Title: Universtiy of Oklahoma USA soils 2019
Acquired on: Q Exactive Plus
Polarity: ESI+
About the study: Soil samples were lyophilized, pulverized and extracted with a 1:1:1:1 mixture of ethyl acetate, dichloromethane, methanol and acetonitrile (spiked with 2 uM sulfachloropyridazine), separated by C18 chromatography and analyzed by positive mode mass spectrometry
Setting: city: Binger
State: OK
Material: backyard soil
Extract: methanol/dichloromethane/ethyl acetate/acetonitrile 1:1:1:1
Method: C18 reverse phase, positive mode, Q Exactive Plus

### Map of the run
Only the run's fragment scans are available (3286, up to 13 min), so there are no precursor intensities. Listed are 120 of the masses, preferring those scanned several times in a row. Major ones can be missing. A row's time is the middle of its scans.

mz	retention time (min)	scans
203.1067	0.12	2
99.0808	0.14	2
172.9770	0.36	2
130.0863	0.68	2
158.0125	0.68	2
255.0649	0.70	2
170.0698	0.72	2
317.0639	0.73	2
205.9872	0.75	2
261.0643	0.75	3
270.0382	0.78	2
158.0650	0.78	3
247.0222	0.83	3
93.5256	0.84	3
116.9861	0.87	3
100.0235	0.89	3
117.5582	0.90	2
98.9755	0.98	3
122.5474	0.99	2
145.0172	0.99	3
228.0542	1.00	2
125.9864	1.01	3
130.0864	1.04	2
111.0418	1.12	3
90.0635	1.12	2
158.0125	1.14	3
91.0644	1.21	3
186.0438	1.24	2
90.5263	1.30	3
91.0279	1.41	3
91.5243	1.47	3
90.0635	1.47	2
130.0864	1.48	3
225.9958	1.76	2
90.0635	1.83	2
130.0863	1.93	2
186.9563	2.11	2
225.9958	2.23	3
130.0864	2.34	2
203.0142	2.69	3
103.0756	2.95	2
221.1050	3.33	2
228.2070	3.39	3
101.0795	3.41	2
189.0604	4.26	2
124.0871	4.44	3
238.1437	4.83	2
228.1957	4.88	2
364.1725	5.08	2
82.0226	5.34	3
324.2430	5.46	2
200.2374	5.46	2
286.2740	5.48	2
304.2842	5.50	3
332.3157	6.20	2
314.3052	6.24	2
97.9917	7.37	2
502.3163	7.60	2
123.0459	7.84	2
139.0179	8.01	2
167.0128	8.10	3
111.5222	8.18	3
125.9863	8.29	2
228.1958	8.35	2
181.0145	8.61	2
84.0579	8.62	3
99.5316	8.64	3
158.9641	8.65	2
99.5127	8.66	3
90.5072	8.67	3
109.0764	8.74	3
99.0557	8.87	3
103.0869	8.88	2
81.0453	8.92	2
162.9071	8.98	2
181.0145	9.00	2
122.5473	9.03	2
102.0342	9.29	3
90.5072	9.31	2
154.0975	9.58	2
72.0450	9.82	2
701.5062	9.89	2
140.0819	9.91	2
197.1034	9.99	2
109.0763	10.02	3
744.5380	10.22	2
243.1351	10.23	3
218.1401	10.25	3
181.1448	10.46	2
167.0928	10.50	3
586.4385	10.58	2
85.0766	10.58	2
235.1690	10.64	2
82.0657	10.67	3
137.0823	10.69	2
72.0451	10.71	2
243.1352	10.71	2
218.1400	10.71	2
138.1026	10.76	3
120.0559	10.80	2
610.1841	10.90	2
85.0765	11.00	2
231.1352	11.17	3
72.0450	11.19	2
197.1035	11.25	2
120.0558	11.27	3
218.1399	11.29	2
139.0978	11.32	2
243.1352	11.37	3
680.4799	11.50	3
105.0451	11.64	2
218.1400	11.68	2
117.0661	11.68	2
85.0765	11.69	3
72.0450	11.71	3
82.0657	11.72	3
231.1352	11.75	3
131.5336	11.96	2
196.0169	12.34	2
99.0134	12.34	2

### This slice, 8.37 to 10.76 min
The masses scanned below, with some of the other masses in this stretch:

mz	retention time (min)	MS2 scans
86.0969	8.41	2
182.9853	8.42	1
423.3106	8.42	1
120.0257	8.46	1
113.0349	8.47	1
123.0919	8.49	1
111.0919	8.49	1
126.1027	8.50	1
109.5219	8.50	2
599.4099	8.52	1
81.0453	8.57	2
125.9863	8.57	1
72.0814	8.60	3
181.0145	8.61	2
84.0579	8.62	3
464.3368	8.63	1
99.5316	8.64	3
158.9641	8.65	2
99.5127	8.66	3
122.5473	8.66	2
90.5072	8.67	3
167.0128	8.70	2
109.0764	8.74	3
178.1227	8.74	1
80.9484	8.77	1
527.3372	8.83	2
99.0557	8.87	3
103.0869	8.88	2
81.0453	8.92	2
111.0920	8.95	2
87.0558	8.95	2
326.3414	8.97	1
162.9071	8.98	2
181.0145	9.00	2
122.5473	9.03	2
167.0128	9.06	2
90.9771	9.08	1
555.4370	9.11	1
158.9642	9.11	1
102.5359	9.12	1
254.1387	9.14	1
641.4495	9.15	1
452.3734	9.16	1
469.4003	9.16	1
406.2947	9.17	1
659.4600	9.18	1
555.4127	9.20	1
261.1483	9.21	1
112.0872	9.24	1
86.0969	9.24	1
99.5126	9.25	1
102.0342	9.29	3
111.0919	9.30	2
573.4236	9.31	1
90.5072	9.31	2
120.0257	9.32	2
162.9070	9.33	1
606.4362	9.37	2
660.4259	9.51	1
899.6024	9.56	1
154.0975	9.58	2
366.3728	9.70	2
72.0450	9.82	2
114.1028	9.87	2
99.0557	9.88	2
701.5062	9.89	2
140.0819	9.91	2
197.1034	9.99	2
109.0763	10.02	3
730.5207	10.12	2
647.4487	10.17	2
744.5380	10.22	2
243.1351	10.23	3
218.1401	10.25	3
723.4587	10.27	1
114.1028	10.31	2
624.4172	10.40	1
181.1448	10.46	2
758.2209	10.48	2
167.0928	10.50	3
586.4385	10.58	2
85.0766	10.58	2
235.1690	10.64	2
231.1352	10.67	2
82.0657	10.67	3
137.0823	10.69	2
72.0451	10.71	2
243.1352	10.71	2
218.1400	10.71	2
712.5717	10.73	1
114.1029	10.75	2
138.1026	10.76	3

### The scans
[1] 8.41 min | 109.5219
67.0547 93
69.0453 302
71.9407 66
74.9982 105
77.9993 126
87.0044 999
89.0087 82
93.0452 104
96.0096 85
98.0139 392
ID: No annotation.

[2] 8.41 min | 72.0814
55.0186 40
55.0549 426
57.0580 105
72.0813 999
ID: Ion formula probably C4H10N+. Confidence 0.87.
Fragment ions:
- 72.0813 = precursor
- 55.0549 = C4H7+ (NH3 lost)

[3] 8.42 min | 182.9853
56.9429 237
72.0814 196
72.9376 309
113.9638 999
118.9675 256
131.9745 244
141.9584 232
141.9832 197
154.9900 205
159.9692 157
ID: Likely inorganic or metal-containing ion. Confidence 0.80.

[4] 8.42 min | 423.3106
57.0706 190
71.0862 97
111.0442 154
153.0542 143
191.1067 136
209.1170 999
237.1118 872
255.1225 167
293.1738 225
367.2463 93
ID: Ion C25H43O5+, likely [M+H]+ of C25H42O5; structure open. Confidence 0.86.
Fragment ions:
- 367.2463 = C21H35O5+ (C4H8 lost)
- 293.1738 = C17H25O4+
- 255.1225 = C13H19O5+
- 237.1118 = C13H17O4+
- 209.1170 = C12H17O3+
- 191.1067 = C12H15O2+
- 153.0542 = C8H9O3+
- 111.0442 = C6H7O2+
- 71.0862 = C5H11+
- 57.0706 = C4H9+

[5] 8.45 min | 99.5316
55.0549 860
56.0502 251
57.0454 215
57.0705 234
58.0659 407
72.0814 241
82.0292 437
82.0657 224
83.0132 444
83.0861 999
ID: Unassigned.

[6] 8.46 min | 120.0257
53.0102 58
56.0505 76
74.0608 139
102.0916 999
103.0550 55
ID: Unknown.

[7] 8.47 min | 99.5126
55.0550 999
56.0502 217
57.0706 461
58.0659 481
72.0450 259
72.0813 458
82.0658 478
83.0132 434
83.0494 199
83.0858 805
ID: No annotation.

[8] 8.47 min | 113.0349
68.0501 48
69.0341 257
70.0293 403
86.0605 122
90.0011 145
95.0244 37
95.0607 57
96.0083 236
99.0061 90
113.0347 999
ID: Tentatively Uracil, O=c1cc[nH]c(=O)[nH]1 (C4H4N2O2, [M+H]+).

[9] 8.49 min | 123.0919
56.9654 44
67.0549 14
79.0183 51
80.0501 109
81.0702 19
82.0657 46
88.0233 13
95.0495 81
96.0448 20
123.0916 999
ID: Ion formula C7H11N2+; adduct and structure open. A better scan would help confirm this.

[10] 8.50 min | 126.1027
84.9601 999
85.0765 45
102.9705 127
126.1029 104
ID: Ion formula probably C6H12N3+.

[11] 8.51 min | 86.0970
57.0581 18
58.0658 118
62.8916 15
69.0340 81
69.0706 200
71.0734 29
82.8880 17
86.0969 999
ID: Ion C5H12N+, likely [M+H]+ of C5H11N; structure open. Confidence 0.89.
Fragment ions:
- 86.0969 = precursor
- 69.0706 = C5H9+ (NH3 lost)
- 58.0658 = C3H8N+ (C2H4 lost)
Ranked candidates for C5H11N [M+H]+:
- Piperidine, C1CCNCC1: 20%
- 3-methylbutan-1-imine, CC(C)CC=N: 10%
- 2-methylbutan-1-imine, CCC(C)C=N: 4%
- not listed: 66%

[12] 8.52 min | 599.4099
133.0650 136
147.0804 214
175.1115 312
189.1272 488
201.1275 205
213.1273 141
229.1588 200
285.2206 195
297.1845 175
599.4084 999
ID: Ion formula C40H55O4+; adduct and structure open. Confidence 0.99. Likely class: Prenol lipids.
Fragment ions:
- 599.4084 = precursor
- 297.1845 = C20H25O2+
- 285.2206 = C20H29O+
- 229.1588 = C16H21O+
- 213.1273 = C15H17O+
- 201.1275 = C14H17O+
- 189.1272 = C13H17O+
- 175.1115 = C12H15O+
- 147.0804 = C10H11O+
- 133.0650 = C9H9O+

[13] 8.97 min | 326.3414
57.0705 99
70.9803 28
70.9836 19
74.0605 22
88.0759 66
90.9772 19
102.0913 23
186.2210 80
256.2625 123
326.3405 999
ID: [M+H]+ of C21H43NO; probably amylamine-C16:0, CCCCCCCCCCCCCCCC(=O)NCCCCC or a near isomer. Confidence 0.77.
Fragment ions:
- 326.3405 = precursor
- 256.2625 = C16H34NO+ (C5H10 lost)
- 186.2210 = C12H28N+
- 102.0913 = C5H12NO+
- 88.0759 = C4H10NO+
- 74.0605 = C3H8NO+
- 57.0705 = C4H9+
Ranked candidates for C21H43NO [M+H]+:
- amylamine-C16:0, CCCCCCCCCCCCCCCC(=O)NCCCCC: 16%
- N-(3-methylbutyl)hexadecanamide, CCCCCCCCCCCCCCCC(=O)NCCC(C)C: 16%
- not listed: 68%

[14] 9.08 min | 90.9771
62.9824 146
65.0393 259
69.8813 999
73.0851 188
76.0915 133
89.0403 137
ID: Losses from the precursor: CO to 62.9824.

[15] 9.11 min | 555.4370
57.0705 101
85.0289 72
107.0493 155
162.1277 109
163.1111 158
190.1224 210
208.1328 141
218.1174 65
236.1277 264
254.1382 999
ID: Ion formula probably C31H59N2O6+. Confidence 0.57.
Fragment ions:
- 254.1382 = C13H20NO4+
- 236.1277 = C13H18NO3+
- 218.1174 = C13H16NO2+
- 208.1328 = C12H18NO2+
- 190.1224 = C12H16NO+
- 163.1111 = C11H15O+
- 162.1277 = C11H16N+
- 107.0493 = C7H7O+
- 85.0289 = C4H5O2+
- 57.0705 = C4H9+

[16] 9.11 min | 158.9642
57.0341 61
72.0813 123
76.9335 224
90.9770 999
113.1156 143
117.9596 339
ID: Likely salt cluster ion. Confidence 0.80.

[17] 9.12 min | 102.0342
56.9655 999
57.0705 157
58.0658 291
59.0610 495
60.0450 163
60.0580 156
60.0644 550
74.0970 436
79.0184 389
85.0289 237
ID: No confident match or formula.

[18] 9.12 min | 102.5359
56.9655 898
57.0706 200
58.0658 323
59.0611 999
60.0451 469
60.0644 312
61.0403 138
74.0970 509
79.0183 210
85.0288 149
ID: No annotation.

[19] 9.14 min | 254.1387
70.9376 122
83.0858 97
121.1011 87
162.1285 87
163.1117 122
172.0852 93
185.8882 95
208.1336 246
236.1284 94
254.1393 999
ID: Ion formula probably C13H20NO4+. Confidence 0.87.
Fragment ions:
- 254.1393 = precursor
- 236.1284 = C13H18NO3+ (H2O lost)
- 208.1336 = C12H18NO2+ (CH2O2 lost)
- 163.1117 = C11H15O+ (C2H5NO3 lost)
- 162.1285 = C11H16N+ (C2H4O4 lost)
- 121.1011 = C9H13+
- 83.0858 = C6H11+
Ranked candidates for C13H19NO4 [M+H]+:
- CC12CCC(C(C(NC=O)C(=O)O)C1=O)C2(C)C: 16%
- CC1CCC(C(=O)O)(N2C(=O)CC(C)C2=O)CC1: 5%
- CC12C(=O)N(CCCO)C(=O)C1(C)C1CCC2O1: 4%
- not listed: 75%

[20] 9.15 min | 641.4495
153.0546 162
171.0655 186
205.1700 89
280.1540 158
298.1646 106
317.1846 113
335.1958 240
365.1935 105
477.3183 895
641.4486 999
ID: Unassigned.

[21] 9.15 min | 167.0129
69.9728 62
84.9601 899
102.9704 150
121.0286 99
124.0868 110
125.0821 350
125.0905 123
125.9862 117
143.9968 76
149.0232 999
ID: Likely inorganic or metal-containing ion. A better scan would help confirm this. Confidence 0.78.

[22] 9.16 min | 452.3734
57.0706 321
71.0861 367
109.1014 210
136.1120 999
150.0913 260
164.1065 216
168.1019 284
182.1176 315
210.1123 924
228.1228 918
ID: Ion formula probably C27H50NO4+. Confidence 0.76. Likely class: Fatty Acyls.
Fragment ions:
- 228.1228 = C11H18NO4+
- 210.1123 = C11H16NO3+
- 182.1176 = C10H16NO2+
- 168.1019 = C9H14NO2+
- 164.1065 = C10H14NO+
- 150.0913 = C9H12NO+
- 136.1120 = C9H14N+
- 109.1014 = C8H13+
- 71.0861 = C5H11+
- 57.0706 = C4H9+

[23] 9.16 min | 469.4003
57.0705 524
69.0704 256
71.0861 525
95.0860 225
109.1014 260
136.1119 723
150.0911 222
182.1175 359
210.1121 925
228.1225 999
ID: Ion formula probably C27H53N2O4+. Confidence 0.56.
Fragment ions:
- 228.1225 = C11H18NO4+
- 210.1121 = C11H16NO3+
- 182.1175 = C10H16NO2+
- 150.0911 = C9H12NO+
- 136.1119 = C9H14N+
- 109.1014 = C8H13+
- 95.0860 = C7H11+
- 71.0861 = C5H11+
- 69.0704 = C5H9+
- 57.0705 = C4H9+

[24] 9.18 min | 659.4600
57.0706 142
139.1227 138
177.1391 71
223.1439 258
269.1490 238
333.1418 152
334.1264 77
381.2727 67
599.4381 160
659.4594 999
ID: Ion formula probably C36H64N2NaO7+. Confidence 0.59.
Fragment ions:
- 659.4594 = precursor
- 599.4381 = C34H60N2NaO5+ (C2H4O2 lost)
- 381.2727 = C19H38N2NaO4+
- 334.1264 = C15H21NNaO6+
- 333.1418 = C15H22N2NaO5+
- 223.1439 = C12H19N2O2+
- 177.1391 = C11H17N2+
- 139.1227 = C8H15N2+
- 57.0706 = C4H9+

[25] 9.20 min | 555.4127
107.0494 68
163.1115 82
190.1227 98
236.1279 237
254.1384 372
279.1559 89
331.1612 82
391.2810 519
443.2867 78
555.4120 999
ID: Tentative formulas, best first: C29H55N4O6+, score 0.08.

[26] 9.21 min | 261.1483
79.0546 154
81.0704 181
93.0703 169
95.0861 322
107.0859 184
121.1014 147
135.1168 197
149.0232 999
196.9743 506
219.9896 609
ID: Tentatively Dibutyl phthalate, CCCCOC(=O)c1ccccc1C(=O)OCCCC or a related isomer (C16H22O4, [M+H-H2O]+). Confidence 0.56. Likely class: Benzene and substituted derivatives.
Fragment ions:
- 149.0232 = C8H5O3+
- 135.1168 = C10H15+
- 121.1014 = C9H13+
- 107.0859 = C8H11+
- 95.0861 = C7H11+
- 93.0703 = C7H9+
- 81.0704 = C6H9+
- 79.0546 = C6H7+
Ranked candidates for C16H22O4 [M+H-H2O]+:
- Dibutyl phthalate, CCCCOC(=O)c1ccccc1C(=O)OCCCC: 36%
- Octyl hydrogen phthalate, CCCCCCCCOC(=O)c1ccccc1C(=O)O: 16%
- MEHP, CCCCC(CC)COC(=O)c1ccccc1C(=O)O: 7%
- not listed: 41%

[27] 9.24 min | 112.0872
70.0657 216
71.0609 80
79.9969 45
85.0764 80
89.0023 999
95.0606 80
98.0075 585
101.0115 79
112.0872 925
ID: Ion C5H10N3+, likely [M+H]+ of C5H9N3; structure open.

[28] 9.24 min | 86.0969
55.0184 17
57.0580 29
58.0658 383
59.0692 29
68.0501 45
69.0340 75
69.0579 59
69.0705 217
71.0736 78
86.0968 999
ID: Ion C5H12N+, likely [M+H]+ of C5H11N; structure open. Confidence 0.77.
Fragment ions:
- 86.0968 = precursor
- 69.0705 = C5H9+ (NH3 lost)
- 58.0658 = C3H8N+ (C2H4 lost)

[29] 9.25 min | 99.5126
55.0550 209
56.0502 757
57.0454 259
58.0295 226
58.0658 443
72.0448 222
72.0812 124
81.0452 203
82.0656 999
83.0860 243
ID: Not annotated.

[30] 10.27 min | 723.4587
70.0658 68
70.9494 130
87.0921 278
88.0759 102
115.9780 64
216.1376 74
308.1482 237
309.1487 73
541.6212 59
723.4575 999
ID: Fragments with one fitting formula: 88.0759 C4H10NO+, 87.0921 C4H11N2+, 70.0658 C4H8N+.

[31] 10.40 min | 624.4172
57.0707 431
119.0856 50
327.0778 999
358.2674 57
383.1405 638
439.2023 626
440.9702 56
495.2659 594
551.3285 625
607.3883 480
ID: Ion formula probably C38H59NO4P+. Confidence 0.64.
Fragment ions:
- 607.3883 = C38H56O4P+ (NH3 lost)
- 551.3285 = C34H48O4P+ (C4H11N lost)
- 495.2659 = C30H40O4P+
- 439.2023 = C26H32O4P+
- 383.1405 = C22H24O4P+
- 327.0778 = C18H16O4P+
- 119.0856 = C9H11+
- 57.0707 = C4H9+
Ranked candidates for C38H55O4P [M+NH4]+:
- CC(C)(C)c1ccc(OP(=O)(Oc2ccc(C(C)(C)C)cc2C(C)(C)C)Oc2ccc(C(C)(C)C)cc2C(C)(C)C)cc1 (in silico): 17%
- not listed: 83%

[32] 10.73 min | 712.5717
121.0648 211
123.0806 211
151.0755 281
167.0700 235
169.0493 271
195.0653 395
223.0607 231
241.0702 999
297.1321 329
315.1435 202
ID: Unknown.

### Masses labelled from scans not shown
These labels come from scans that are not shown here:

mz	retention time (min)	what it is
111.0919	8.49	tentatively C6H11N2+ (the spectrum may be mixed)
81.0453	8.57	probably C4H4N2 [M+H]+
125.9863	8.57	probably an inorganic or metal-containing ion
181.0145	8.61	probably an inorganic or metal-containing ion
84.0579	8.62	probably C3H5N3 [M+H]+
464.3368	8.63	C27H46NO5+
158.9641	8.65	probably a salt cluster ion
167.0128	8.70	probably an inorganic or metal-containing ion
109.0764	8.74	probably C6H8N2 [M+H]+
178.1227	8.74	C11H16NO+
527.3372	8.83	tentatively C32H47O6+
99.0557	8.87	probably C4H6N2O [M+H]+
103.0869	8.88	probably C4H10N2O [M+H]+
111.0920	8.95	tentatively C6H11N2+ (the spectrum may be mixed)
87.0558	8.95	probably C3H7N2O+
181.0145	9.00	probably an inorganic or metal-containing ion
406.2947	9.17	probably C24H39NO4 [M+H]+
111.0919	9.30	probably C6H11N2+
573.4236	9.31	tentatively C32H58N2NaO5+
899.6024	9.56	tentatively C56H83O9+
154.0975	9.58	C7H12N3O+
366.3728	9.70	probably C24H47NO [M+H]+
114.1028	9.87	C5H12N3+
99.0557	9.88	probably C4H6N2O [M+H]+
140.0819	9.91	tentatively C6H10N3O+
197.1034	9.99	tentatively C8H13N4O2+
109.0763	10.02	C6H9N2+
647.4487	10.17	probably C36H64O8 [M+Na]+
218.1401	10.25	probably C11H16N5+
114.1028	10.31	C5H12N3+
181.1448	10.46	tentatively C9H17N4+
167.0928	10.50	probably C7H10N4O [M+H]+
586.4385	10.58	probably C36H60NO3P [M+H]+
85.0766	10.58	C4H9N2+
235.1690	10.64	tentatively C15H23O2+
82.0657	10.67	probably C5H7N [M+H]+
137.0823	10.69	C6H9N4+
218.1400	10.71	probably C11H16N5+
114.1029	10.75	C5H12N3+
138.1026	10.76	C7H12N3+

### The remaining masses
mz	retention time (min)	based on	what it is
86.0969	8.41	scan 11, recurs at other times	probably C5H11N [M+H]+ (perhaps background, or a peak's tail)
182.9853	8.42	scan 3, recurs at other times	probably an inorganic or metal-containing ion (perhaps background, or a peak's tail)
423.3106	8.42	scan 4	probably C25H42O5 [M+H]+
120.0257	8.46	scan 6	unknown
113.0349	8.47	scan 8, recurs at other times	tentatively Uracil, C4H4N2O2 [M+H]+ (perhaps background, or a peak's tail)
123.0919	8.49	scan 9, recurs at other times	probably C7H11N2+ (perhaps background, or a peak's tail)
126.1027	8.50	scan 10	tentatively C6H12N3+
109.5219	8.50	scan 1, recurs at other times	unknown (perhaps background, or a peak's tail)
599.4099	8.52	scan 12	C40H55O4+
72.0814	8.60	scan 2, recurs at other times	tentatively C4H10N+ (perhaps background, or a peak's tail)
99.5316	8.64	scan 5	unknown
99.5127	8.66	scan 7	unknown
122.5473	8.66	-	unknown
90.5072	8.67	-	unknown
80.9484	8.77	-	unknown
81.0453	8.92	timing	probably [M+H-H2O]+ of the molecule that gives 99.0557 (C4H6N2O)
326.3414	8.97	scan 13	likely amylamine-C16:0 or an isomer, C21H43NO [M+H]+, usually a lab contaminant
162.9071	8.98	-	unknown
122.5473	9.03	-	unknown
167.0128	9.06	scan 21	probably an inorganic or metal-containing ion
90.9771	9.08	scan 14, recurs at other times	unknown (perhaps background, or a peak's tail)
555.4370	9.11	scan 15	tentatively C31H59N2O6+
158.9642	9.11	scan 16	probably a salt cluster ion
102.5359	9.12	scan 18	unknown
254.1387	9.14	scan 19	tentatively C13H20NO4+
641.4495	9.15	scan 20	unknown
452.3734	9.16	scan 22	tentatively C27H50NO4+
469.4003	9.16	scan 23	tentatively C27H53N2O4+
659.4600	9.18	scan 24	tentatively C36H64N2NaO7+
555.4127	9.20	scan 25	unknown
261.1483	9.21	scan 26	tentatively Dibutyl phthalate or an isomer, C16H22O4 [M+H-H2O]+, usually a lab contaminant
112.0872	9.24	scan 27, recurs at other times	probably C5H9N3 [M+H]+ (perhaps background, or a peak's tail)
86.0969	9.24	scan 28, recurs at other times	probably C5H11N [M+H]+ (perhaps background, or a peak's tail)
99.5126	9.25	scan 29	unknown
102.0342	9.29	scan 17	unknown
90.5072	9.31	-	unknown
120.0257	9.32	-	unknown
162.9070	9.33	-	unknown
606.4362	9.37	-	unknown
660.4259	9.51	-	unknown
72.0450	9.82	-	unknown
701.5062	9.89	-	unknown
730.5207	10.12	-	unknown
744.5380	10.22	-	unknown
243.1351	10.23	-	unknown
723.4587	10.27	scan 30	unknown
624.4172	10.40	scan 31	tentatively C38H59NO4P+
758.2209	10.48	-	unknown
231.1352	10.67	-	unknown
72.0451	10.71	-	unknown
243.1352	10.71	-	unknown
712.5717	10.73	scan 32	unknown

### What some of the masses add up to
- At 8.87 min, 2 masses probably come from one molecule, C4H6N2O: 99.0557 [M+H]+ and 81.0453 [M+H-H2O]+.